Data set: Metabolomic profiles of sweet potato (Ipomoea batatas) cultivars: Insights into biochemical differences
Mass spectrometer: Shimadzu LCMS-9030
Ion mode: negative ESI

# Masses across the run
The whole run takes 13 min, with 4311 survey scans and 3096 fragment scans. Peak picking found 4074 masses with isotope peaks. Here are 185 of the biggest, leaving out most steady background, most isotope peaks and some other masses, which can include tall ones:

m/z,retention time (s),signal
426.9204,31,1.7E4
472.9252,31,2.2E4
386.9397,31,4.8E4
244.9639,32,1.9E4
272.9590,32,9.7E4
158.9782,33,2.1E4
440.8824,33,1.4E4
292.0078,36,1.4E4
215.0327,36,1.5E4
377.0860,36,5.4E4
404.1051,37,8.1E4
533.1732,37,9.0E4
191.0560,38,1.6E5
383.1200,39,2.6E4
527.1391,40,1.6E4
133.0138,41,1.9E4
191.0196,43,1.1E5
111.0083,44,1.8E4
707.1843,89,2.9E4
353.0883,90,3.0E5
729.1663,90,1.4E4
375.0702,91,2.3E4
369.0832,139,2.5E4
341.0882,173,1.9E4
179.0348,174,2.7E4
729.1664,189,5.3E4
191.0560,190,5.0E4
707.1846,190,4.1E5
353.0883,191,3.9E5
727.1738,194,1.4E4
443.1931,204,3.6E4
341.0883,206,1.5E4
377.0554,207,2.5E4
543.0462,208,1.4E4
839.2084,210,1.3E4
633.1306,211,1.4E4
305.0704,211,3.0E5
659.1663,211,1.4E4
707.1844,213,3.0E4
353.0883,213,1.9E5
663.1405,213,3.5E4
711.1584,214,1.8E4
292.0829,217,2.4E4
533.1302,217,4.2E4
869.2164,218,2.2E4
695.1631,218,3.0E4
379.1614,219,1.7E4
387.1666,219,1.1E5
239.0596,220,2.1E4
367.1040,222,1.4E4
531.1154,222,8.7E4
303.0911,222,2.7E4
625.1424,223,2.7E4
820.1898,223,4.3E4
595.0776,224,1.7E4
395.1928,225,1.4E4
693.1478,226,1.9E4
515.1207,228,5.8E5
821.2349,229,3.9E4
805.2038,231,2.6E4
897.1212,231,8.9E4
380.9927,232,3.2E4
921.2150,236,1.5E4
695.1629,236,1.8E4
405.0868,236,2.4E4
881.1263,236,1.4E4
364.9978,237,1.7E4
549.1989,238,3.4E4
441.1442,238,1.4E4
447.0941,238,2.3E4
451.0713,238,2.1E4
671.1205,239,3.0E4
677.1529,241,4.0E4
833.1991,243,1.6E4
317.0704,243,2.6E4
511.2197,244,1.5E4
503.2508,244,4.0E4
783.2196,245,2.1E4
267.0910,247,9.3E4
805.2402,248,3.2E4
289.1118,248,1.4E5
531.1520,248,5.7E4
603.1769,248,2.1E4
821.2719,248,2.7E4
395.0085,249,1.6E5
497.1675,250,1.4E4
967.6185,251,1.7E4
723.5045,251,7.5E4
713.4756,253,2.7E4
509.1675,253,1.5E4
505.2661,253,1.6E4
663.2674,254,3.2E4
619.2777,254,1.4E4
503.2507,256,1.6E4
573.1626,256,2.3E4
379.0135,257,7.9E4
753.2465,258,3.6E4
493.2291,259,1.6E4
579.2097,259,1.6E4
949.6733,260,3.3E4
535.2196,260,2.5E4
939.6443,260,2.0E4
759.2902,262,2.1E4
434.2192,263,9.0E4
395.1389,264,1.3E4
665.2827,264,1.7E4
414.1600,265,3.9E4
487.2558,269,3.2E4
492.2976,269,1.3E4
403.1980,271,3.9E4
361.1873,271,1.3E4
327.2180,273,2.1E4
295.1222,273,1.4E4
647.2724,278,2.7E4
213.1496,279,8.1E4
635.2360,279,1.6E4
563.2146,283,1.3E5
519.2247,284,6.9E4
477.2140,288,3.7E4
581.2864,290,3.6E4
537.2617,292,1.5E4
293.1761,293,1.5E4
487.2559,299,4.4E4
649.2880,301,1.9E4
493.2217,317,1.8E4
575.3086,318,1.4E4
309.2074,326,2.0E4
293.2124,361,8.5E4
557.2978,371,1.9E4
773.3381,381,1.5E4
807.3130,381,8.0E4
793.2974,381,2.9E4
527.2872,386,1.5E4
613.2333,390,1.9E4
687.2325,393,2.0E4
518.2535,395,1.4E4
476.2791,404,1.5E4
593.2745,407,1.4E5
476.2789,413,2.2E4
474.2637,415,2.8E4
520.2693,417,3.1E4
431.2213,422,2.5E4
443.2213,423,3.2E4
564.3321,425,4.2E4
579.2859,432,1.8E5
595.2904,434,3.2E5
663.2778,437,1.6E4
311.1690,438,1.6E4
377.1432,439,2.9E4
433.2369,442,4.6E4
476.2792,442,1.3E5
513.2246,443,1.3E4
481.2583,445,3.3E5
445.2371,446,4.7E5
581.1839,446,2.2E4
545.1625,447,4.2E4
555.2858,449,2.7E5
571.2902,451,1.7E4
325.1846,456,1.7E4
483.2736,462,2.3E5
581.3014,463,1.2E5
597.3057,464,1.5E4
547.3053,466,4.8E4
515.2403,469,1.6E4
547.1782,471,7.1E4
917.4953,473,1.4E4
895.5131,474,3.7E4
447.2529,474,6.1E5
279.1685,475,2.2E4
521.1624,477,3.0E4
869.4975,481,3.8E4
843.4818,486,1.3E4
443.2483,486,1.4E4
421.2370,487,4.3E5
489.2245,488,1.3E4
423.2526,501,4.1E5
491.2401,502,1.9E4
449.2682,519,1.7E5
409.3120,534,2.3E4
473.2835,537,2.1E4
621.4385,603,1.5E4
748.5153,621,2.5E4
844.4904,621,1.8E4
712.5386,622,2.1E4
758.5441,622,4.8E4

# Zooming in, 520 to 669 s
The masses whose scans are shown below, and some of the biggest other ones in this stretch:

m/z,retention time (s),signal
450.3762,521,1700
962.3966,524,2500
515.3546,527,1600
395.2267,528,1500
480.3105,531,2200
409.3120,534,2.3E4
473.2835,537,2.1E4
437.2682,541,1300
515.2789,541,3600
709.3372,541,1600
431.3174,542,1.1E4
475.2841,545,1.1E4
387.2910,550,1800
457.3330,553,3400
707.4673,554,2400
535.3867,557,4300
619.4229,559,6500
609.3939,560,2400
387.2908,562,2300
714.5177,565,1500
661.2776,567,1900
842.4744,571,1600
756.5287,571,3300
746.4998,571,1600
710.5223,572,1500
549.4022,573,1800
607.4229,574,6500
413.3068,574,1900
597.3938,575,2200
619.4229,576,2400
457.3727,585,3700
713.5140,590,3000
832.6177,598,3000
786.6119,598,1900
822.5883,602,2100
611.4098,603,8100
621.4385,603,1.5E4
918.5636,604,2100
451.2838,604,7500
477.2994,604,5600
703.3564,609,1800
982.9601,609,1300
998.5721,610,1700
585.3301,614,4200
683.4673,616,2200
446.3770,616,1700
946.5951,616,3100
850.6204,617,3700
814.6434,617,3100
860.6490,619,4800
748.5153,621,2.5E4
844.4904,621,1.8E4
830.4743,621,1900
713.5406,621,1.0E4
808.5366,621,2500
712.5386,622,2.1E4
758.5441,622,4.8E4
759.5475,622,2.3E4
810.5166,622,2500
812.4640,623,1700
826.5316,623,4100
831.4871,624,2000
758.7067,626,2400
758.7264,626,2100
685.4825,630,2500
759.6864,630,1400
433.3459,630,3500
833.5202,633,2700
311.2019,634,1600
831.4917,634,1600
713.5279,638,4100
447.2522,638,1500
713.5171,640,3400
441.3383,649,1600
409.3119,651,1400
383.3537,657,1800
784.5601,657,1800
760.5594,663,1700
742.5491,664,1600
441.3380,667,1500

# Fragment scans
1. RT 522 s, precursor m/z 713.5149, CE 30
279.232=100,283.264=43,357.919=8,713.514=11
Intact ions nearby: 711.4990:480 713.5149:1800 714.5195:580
[M-H]- of C40H75O8P; a weak lead is CCCCCC=CCC=CCCCCCCCC(=O)OC(COC(=O)CCCCCCCCCCCCCCCCC)COP(=O)(O)OC or something close to it.
Peaks:
713.514 C40H74O8P- (precursor)
283.264 C18H35O2-
279.232 C18H31O2-

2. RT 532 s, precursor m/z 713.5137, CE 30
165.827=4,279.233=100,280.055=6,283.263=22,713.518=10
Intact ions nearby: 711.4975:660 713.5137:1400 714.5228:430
[M-H]- of C40H75O8P; a weak lead is CCCCCC=CCC=CCCCCCCCC(=O)OC(COC(=O)CCCCCCCCCCCCCCCCC)COP(=O)(O)OC or something close to it.
Peaks:
713.518 C40H74O8P- (precursor)
283.263 C18H35O2-
279.233 C18H31O2-

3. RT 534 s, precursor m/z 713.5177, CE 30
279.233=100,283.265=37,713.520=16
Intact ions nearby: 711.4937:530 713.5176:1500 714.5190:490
[M-H]- of C40H75O8P; a weak lead is CCCCCC=CCC=CCCCCCCCC(=O)OC(COC(=O)CCCCCCCCCCCCCCCCC)COP(=O)(O)OC or something close to it. A better scan would help confirm this.
Peaks:
713.520 C40H74O8P- (precursor)
283.265 C18H35O2-
279.233 C18H31O2-

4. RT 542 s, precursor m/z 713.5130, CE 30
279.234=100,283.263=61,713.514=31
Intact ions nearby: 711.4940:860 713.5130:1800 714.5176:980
Ion formula C40H74O8P-; adduct and structure open. A better scan would help confirm this.

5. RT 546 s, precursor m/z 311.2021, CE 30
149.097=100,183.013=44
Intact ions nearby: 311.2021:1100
Ion C21H27O2-, likely [M-H]- of C21H28O2; structure open.
Ranked candidates for C21H28O2 [M-H]-:
2-[(3,5-diethyl-2-hydroxyphenyl)methyl]-4,6-diethylphenol, CCc1cc(CC)c(O)c(Cc2cc(CC)cc(CC)c2O)c1, p=10%
Cc1cc(Cc2cc(C)c(C(C)C)cc2O)c(O)cc1C(C)C, p=7%
2-tert-butyl-6-[(3-tert-butyl-2-hydroxyphenyl)methyl]phenol, CC(C)(C)c1cccc(Cc2cccc(C(C)(C)C)c2O)c1O, p=6%
4-tert-butyl-2-[(5-tert-butyl-2-hydroxyphenyl)methyl]phenol, CC(C)(C)c1ccc(O)c(Cc2cc(C(C)(C)C)ccc2O)c1, p=6%
something else, p=71%
Peaks:
149.097 C10H13O-

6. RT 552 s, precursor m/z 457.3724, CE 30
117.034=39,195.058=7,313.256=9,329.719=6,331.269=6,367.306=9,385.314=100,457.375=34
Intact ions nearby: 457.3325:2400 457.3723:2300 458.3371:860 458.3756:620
Candidate ion formulas, none certain: C27H53O3S- 0.29. The spectrum may be mixed.

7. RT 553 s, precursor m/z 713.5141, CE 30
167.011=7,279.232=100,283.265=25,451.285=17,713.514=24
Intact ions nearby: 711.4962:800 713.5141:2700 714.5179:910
[M-H]- of C40H75O8P; probably CCCCCC=CCC=CCCCCCCCC(=O)OC(COC(=O)CCCCCCCCCCCCCCCCC)COP(=O)(O)OC or a near isomer. Class: Glycerophospholipids.
Ranked candidates for C40H75O8P [M-H]-:
CCCCCC=CCC=CCCCCCCCC(=O)OC(COC(=O)CCCCCCCCCCCCCCCCC)COP(=O)(O)OC, p=38%
CCCCC=CCC=CCCCCCCCC(=O)OC(COC(=O)CCCCCCCCCCCCCCCCCC)COP(=O)(O)OC, p=4%
something else, p=58%
Peaks:
713.514 C40H74O8P- (precursor)
451.285 C22H44O7P-
283.265 C18H35O2-
279.232 C18H31O2-
167.011 C4H8O5P-

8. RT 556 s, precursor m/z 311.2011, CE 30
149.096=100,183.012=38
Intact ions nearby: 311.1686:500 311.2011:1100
Ion formula C21H27O2-; adduct and structure open. A better scan would help confirm this.

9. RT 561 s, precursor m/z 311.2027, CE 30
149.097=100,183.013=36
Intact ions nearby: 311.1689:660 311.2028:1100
Ion C21H27O2-, likely [M-H]- of C21H28O2; structure open.
Ranked candidates for C21H28O2 [M-H]-:
2-[(3,5-diethyl-2-hydroxyphenyl)methyl]-4,6-diethylphenol, CCc1cc(CC)c(O)c(Cc2cc(CC)cc(CC)c2O)c1, p=10%
Cc1cc(Cc2cc(C)c(C(C)C)cc2O)c(O)cc1C(C)C, p=7%
2-tert-butyl-6-[(3-tert-butyl-2-hydroxyphenyl)methyl]phenol, CC(C)(C)c1cccc(Cc2cccc(C(C)(C)C)c2O)c1O, p=6%
4-tert-butyl-2-[(5-tert-butyl-2-hydroxyphenyl)methyl]phenol, CC(C)(C)c1ccc(O)c(Cc2cc(C(C)(C)C)ccc2O)c1, p=6%
something else, p=71%
Peaks:
149.097 C10H13O-

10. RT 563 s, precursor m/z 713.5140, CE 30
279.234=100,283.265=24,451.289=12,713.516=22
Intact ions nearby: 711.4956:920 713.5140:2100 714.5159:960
[M-H]- of C40H75O8P; probably CCCCCC=CCC=CCCCCCCCC(=O)OC(COC(=O)CCCCCCCCCCCCCCCCC)COP(=O)(O)OC or a near isomer.
Ranked candidates for C40H75O8P [M-H]-:
CCCCCC=CCC=CCCCCCCCC(=O)OC(COC(=O)CCCCCCCCCCCCCCCCC)COP(=O)(O)OC, p=38%
CCCCC=CCC=CCCCCCCCC(=O)OC(COC(=O)CCCCCCCCCCCCCCCCCC)COP(=O)(O)OC, p=4%
something else, p=58%
Peaks:
713.516 C40H74O8P- (precursor)
283.265 C18H35O2-
279.234 C18H31O2-

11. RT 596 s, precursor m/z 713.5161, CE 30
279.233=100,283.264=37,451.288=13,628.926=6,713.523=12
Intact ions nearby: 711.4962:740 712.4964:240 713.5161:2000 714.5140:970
[M-H]- of C40H75O8P; probably CCCCCC=CCC=CCCCCCCCC(=O)OC(COC(=O)CCCCCCCCCCCCCCCCC)COP(=O)(O)OC or a near isomer.
Ranked candidates for C40H75O8P [M-H]-:
CCCCCC=CCC=CCCCCCCCC(=O)OC(COC(=O)CCCCCCCCCCCCCCCCC)COP(=O)(O)OC, p=38%
CCCCC=CCC=CCCCCCCCC(=O)OC(COC(=O)CCCCCCCCCCCCCCCCCC)COP(=O)(O)OC, p=4%
something else, p=58%
Peaks:
283.264 C18H35O2-
279.233 C18H31O2-

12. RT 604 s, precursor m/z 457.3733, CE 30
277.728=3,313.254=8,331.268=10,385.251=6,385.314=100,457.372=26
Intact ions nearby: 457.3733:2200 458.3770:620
Candidate ion formulas, none certain: C27H53O3S- 0.21.

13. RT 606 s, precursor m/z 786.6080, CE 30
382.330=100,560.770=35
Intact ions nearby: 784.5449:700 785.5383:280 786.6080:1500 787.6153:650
Tentative composition C44H84NO10-. A better scan would help confirm this.

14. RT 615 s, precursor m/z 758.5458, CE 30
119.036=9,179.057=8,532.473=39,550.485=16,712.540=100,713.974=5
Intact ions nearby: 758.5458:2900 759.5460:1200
Ion formula C41H76NO11-; adduct and structure open. A better scan would help confirm this.

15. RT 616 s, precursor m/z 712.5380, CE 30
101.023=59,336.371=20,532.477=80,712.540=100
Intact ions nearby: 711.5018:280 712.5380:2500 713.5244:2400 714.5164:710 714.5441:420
Appears at about the same time as scan 14, and the two masses fit one molecule, C40H75NO9, as [M+HCOO]- there and [M-H]- here. The ion is then C40H74NO9-.

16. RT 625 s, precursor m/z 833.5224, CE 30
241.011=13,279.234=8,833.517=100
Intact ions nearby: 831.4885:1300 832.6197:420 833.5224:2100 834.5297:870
Ion C43H78O13P-, likely [M-H]- of C43H79O13P; structure open. Class: Glycerophospholipids. A better scan would help confirm this.
Peaks:
833.517 C43H78O13P- (precursor)
241.011 C6H10O8P-

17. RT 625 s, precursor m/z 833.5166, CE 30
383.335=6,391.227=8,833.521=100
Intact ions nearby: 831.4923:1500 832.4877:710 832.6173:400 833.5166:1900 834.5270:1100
Ion C43H78O13P-, likely [M-H]- of C43H79O13P; structure open. Class: Glycerophospholipids. A better scan would help confirm this.

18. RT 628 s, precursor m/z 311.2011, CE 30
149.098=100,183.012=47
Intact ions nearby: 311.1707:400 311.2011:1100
Ion formula C21H27O2-; adduct and structure open. A better scan would help confirm this.

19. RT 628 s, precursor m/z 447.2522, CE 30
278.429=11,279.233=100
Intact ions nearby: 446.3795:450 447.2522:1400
[M-H]- of C22H41O7P; a weak lead is CCCCCC=CCC=CCCCCCCCC(=O)OCC(O)COP(=O)(O)OC or something close to it. Class: Glycerophospholipids. A better scan would help confirm this.
Peaks:
279.233 C18H31O2-

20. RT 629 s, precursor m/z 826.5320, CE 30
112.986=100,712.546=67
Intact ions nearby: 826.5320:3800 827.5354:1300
This mass peaks at the same time as that of scan 14, and the two masses fit one molecule, C40H75NO9, as [M+HCOO]- there and [M+HCOO+HCOONa]- here. So this ion is probably C42H77NNaO13-.
Peaks:
112.986 C2H2NaO4-

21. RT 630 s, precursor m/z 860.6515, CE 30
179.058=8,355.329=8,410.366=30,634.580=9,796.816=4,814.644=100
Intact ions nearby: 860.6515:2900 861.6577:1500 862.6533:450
Ion formula C47H90NO12-; adduct and structure open.

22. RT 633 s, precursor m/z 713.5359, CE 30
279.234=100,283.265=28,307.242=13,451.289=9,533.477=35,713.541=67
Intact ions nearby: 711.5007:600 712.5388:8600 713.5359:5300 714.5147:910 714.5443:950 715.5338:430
Candidate ion formulas, none certain: C37H78O10P- 0.68. Under C37H78O10P-: fragments: 533.477 C31H65O6-, 283.265 C18H35O2-, 279.234 C18H31O2-.

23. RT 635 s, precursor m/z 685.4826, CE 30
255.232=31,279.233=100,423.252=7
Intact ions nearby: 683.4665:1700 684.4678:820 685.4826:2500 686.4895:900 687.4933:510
Ion C38H70O8P-, likely [M-H]- of C38H71O8P; structure open.
Ranked candidates for C38H71O8P [M-H]-:
CCCCCC=CCC=CCCCCCCCC(=O)OCC(COP(=O)(O)OC)OC(=O)CCCCCCCCCCCCCCC (in silico), p=13%
CCCCCCC=CCCCCCCCC(=O)OCC(COP(=O)(O)OC)OC(=O)CCCCCCCC=CCCCCCCCC, p=11%
CCCCCCCC=CCCCCCCCC(=O)OCC(COP(=O)(O)OC)OC(=O)CCCCCCCC=CCCCCCCC, p=4%
something else, p=72%
Peaks:
423.252 C20H40O7P-
279.233 C18H31O2-
255.232 C16H31O2-

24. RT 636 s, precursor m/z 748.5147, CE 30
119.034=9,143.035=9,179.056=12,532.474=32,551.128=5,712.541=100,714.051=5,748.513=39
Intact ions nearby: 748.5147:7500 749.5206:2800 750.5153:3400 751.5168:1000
This mass peaks at the same time as that of scan 14, and together they fit one molecule, C40H75NO9, as [M+HCOO]- there and [M+Cl]- here. That would make the ion C40H75ClNO9-.

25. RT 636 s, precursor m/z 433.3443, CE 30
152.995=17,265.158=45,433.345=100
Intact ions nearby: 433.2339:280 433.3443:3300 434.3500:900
Tentative composition C24H50O4P-.

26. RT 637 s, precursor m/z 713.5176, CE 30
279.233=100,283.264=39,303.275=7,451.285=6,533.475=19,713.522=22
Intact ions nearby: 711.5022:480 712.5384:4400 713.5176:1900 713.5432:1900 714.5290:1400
[M-H]- of C40H75O8P; probably CCCCCC=CCC=CCCCCCCCC(=O)OC(COC(=O)CCCCCCCCCCCCCCCCC)COP(=O)(O)OC or a near isomer.
Ranked candidates for C40H75O8P [M-H]-:
CCCCCC=CCC=CCCCCCCCC(=O)OC(COC(=O)CCCCCCCCCCCCCCCCC)COP(=O)(O)OC, p=26%
CCCCC=CCC=CCCCCCCCC(=O)OC(COC(=O)CCCCCCCCCCCCCCCCCC)COP(=O)(O)OC, p=4%
something else, p=70%
Peaks:
283.264 C18H35O2-
279.233 C18H31O2-

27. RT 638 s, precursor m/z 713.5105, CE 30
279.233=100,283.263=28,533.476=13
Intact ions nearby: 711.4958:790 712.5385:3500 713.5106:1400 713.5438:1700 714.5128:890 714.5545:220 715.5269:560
[M-H]- of C40H75O8P; probably CCCCCC=CCC=CCCCCCCCC(=O)OC(COC(=O)CCCCCCCCCCCCCCCCC)COP(=O)(O)OC or a near isomer. A better scan would help confirm this. The spectrum may be mixed.
Ranked candidates for C40H75O8P [M-H]-:
CCCCCC=CCC=CCCCCCCCC(=O)OC(COC(=O)CCCCCCCCCCCCCCCCC)COP(=O)(O)OC, p=37%
CCCCC=CCC=CCCCCCCCC(=O)OC(COC(=O)CCCCCCCCCCCCCCCCCC)COP(=O)(O)OC, p=3%
something else, p=60%
Peaks:
283.263 C18H35O2-
279.233 C18H31O2-

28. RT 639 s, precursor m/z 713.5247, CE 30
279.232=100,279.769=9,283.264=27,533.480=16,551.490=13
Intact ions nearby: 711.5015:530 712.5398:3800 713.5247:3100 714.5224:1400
Candidate ion formulas, none certain: C39H74N2O7P- 0.51. Top candidate: [M-H]- of C39H75N2O7P. Under C39H74N2O7P-: assigned product ions: 551.490 C30H68N2O4P-, 283.264 C18H35O2-, 279.232 C18H31O2-.

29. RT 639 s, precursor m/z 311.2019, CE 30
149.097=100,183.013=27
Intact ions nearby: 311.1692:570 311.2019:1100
Ion C21H27O2-, likely [M-H]- of C21H28O2; structure open. Class: Benzene and substituted derivatives.
Ranked candidates for C21H28O2 [M-H]-:
2-[(3,5-diethyl-2-hydroxyphenyl)methyl]-4,6-diethylphenol, CCc1cc(CC)c(O)c(Cc2cc(CC)cc(CC)c2O)c1, p=10%
Cc1cc(Cc2cc(C)c(C(C)C)cc2O)c(O)cc1C(C)C, p=7%
2-tert-butyl-6-[(3-tert-butyl-2-hydroxyphenyl)methyl]phenol, CC(C)(C)c1cccc(Cc2cccc(C(C)(C)C)c2O)c1O, p=6%
4-tert-butyl-2-[(5-tert-butyl-2-hydroxyphenyl)methyl]phenol, CC(C)(C)c1ccc(O)c(Cc2cc(C(C)(C)C)ccc2O)c1, p=6%
something else, p=71%
Peaks:
149.097 C10H13O-

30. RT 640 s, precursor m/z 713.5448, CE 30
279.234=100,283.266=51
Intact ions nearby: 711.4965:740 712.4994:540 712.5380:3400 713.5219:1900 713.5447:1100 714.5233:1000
Tentative composition C40H74NO9-. What was isolated is the M+1 isotope of that ion. The spectrum may be mixed.

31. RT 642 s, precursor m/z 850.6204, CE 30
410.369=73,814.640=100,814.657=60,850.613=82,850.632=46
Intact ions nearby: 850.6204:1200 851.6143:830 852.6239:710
This mass peaks at the same time as that of scan 21, and the two masses fit one molecule, C46H89NO10, as [M+HCOO]- there and [M+Cl]- here. That would make the ion C46H89ClNO10-.
Peaks:
850.613 C46H89ClNO10- (precursor)
814.640 C46H88NO10-

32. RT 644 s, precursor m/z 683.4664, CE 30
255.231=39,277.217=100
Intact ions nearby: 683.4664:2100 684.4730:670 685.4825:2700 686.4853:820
Ion C38H68O8P-, likely [M-H]- of C38H69O8P; structure open. Class: Glycerophospholipids.
Ranked candidates for C38H69O8P [M-H]-:
CCC=CCC=CCC=CCCCCCCCC(=O)OC(COC(=O)CCCCCCCCCCCCCCC)COP(=O)(O)OC, p=28%
CCC=CCC=CCC=CCCCCCCCC(=O)OCC(COP(=O)(O)OC)OC(=O)CCCCCCCCCCCCCCC (in silico), p=4%
something else, p=68%
Peaks:
277.217 C18H29O2-

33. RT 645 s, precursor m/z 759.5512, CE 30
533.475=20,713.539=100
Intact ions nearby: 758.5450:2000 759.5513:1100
Tentative composition C41H76NO11-. What was isolated is the M+1 isotope of that ion.

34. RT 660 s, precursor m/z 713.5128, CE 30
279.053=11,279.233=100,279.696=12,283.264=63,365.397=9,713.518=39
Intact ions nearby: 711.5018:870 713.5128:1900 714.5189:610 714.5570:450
[M-H]- of C40H75O8P; a weak lead is CCCCCC=CCC=CCCCCCCCC(=O)OC(COC(=O)CCCCCCCCCCCCCCCCC)COP(=O)(O)OC or something close to it.
Peaks:
713.518 C40H74O8P- (precursor)
283.264 C18H35O2-
279.233 C18H31O2-

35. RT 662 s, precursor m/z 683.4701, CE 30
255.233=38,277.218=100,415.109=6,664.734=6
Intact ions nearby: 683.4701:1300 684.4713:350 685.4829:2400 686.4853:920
Ion C38H68O8P-, likely [M-H]- of C38H69O8P; structure open. A better scan would help confirm this.
Ranked candidates for C38H69O8P [M-H]-:
CCC=CCC=CCC=CCCCCCCCC(=O)OC(COC(=O)CCCCCCCCCCCCCCC)COP(=O)(O)OC, p=20%
CCC=CCC=CCC=CCCCCCCCC(=O)OCC(COP(=O)(O)OC)OC(=O)CCCCCCCCCCCCCCC (in silico), p=3%
something else, p=77%
Peaks:
277.218 C18H29O2-
255.233 C16H31O2-

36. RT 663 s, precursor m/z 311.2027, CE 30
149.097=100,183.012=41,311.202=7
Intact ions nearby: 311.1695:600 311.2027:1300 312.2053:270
Ion C21H27O2-, likely [M-H]- of C21H28O2; structure open. Class: Benzene and substituted derivatives.
Ranked candidates for C21H28O2 [M-H]-:
2-[(3,5-diethyl-2-hydroxyphenyl)methyl]-4,6-diethylphenol, CCc1cc(CC)c(O)c(Cc2cc(CC)cc(CC)c2O)c1, p=10%
Cc1cc(Cc2cc(C)c(C(C)C)cc2O)c(O)cc1C(C)C, p=7%
2-tert-butyl-6-[(3-tert-butyl-2-hydroxyphenyl)methyl]phenol, CC(C)(C)c1cccc(Cc2cccc(C(C)(C)C)c2O)c1O, p=6%
4-tert-butyl-2-[(5-tert-butyl-2-hydroxyphenyl)methyl]phenol, CC(C)(C)c1ccc(O)c(Cc2cc(C(C)(C)C)ccc2O)c1, p=6%
something else, p=71%
Peaks:
311.202 C21H27O2- (precursor)
149.097 C10H13O-

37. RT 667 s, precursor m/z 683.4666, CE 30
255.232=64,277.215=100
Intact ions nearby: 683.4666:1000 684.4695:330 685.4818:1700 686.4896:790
Ion formula C38H68O8P-; adduct and structure open. A better scan would help confirm this.

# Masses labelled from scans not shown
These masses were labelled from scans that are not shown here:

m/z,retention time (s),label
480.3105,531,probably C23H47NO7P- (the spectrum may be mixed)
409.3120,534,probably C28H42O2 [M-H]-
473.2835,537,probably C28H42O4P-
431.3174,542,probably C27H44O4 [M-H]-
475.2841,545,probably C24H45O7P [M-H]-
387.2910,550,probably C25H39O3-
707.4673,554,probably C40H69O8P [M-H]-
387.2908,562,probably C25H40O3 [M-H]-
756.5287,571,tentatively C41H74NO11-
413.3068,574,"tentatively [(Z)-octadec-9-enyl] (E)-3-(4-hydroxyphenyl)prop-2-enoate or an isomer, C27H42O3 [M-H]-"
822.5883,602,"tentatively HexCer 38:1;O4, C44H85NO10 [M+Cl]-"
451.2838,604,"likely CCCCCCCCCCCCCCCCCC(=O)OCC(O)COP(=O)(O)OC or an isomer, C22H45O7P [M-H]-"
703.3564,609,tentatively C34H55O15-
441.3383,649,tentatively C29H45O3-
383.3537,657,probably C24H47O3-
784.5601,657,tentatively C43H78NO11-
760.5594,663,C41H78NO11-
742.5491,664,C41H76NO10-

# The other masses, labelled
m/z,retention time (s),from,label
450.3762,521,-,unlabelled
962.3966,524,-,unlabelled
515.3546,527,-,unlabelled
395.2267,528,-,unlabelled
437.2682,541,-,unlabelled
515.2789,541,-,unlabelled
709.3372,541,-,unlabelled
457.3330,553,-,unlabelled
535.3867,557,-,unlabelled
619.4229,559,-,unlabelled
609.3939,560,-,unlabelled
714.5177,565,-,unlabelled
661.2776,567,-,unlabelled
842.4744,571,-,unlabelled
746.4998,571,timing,probably [M+Cl]- of the molecule that gives 756.5287 (tentatively C40H73NO9)
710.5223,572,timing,probably [M-H]- of the molecule that gives 756.5287 (tentatively C40H73NO9)
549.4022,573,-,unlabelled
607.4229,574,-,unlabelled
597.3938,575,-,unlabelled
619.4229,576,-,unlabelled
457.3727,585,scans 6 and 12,unlabelled
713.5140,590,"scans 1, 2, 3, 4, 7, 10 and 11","likely CCCCCC=CCC=CCCCCCCCC(=O)OC(COC(=O)CCCCCCCCCCCCCCCCC)COP(=O)(O)OC or an isomer, C40H75O8P [M-H]-"
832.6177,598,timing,probably [M+HCOO]- of the molecule that gives 822.5883 (tentatively HexCer 38:1;O4)
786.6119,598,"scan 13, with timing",probably [M-H]- of the molecule that gives 822.5883 (tentatively HexCer 38:1;O4)
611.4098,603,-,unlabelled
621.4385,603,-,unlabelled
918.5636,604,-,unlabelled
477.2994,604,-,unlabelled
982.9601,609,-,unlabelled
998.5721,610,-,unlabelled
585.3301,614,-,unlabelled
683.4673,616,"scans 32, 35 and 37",probably C38H69O8P [M-H]-
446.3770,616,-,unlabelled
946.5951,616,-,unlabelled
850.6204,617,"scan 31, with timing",probably [M+Cl]- of the molecule that gives 860.6490 (C46H89NO10)
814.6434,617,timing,probably [M-H]- of the molecule that gives 860.6490 (C46H89NO10)
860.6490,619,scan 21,"probably C47H90NO12-, which with 814.6434 and 850.6204 fits [M+HCOO]- of C46H89NO10"
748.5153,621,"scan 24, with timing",probably [M+Cl]- of the molecule that gives 758.5441 (C40H75NO9)
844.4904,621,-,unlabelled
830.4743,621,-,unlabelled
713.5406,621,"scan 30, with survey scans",probably an isotope peak of 712.5386
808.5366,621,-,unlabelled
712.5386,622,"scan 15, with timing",probably [M-H]- of the molecule that gives 758.5441 (C40H75NO9)
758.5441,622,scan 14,"probably C41H76NO11-, which with 712.5386, 748.5153 and 826.5316 fits [M+HCOO]- of C40H75NO9"
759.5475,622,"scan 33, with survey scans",probably an isotope peak of 758.5441
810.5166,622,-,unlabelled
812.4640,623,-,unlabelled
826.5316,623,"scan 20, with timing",probably [M+HCOO+HCOONa]- of the molecule that gives 758.5441 (C40H75NO9)
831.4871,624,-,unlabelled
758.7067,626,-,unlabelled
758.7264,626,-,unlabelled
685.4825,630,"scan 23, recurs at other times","probably C38H71O8P [M-H]- (perhaps background, or a peak's tail)"
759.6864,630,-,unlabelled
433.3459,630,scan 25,tentatively C24H50O4P-
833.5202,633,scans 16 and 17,probably C43H79O13P [M-H]-
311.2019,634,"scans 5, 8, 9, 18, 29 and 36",probably C21H28O2 [M-H]-
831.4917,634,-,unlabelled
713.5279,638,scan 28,unlabelled
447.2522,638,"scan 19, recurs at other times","tentatively CCCCCC=CCC=CCCCCCCCC(=O)OCC(O)COP(=O)(O)OC or an isomer, C22H41O7P [M-H]- (perhaps background, or a peak's tail)"
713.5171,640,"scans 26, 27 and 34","likely CCCCCC=CCC=CCCCCCCCC(=O)OC(COC(=O)CCCCCCCCCCCCCCCCC)COP(=O)(O)OC or an isomer, C40H75O8P [M-H]-"
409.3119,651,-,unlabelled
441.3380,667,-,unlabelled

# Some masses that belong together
- At 571 s, 3 masses probably come from one molecule, C40H73NO9: 756.5287 [M+HCOO]-, 710.5223 [M-H]- and 746.4998 [M+Cl]-.
- At 602 s, 3 masses probably come from one molecule, tentatively HexCer 38:1;O4 (C44H85NO10): 822.5883 [M+Cl]-, 786.6119 [M-H]- and 832.6177 [M+HCOO]-.
- At 619 s, 3 masses probably come from one molecule, C46H89NO10: 860.6490 [M+HCOO]-, 814.6434 [M-H]- and 850.6204 [M+Cl]-.
- At 622 s, 4 masses probably come from one molecule, C40H75NO9: 758.5441 [M+HCOO]-, 712.5386 [M-H]-, 748.5153 [M+Cl]- and 826.5316 [M+HCOO+HCOONa]-.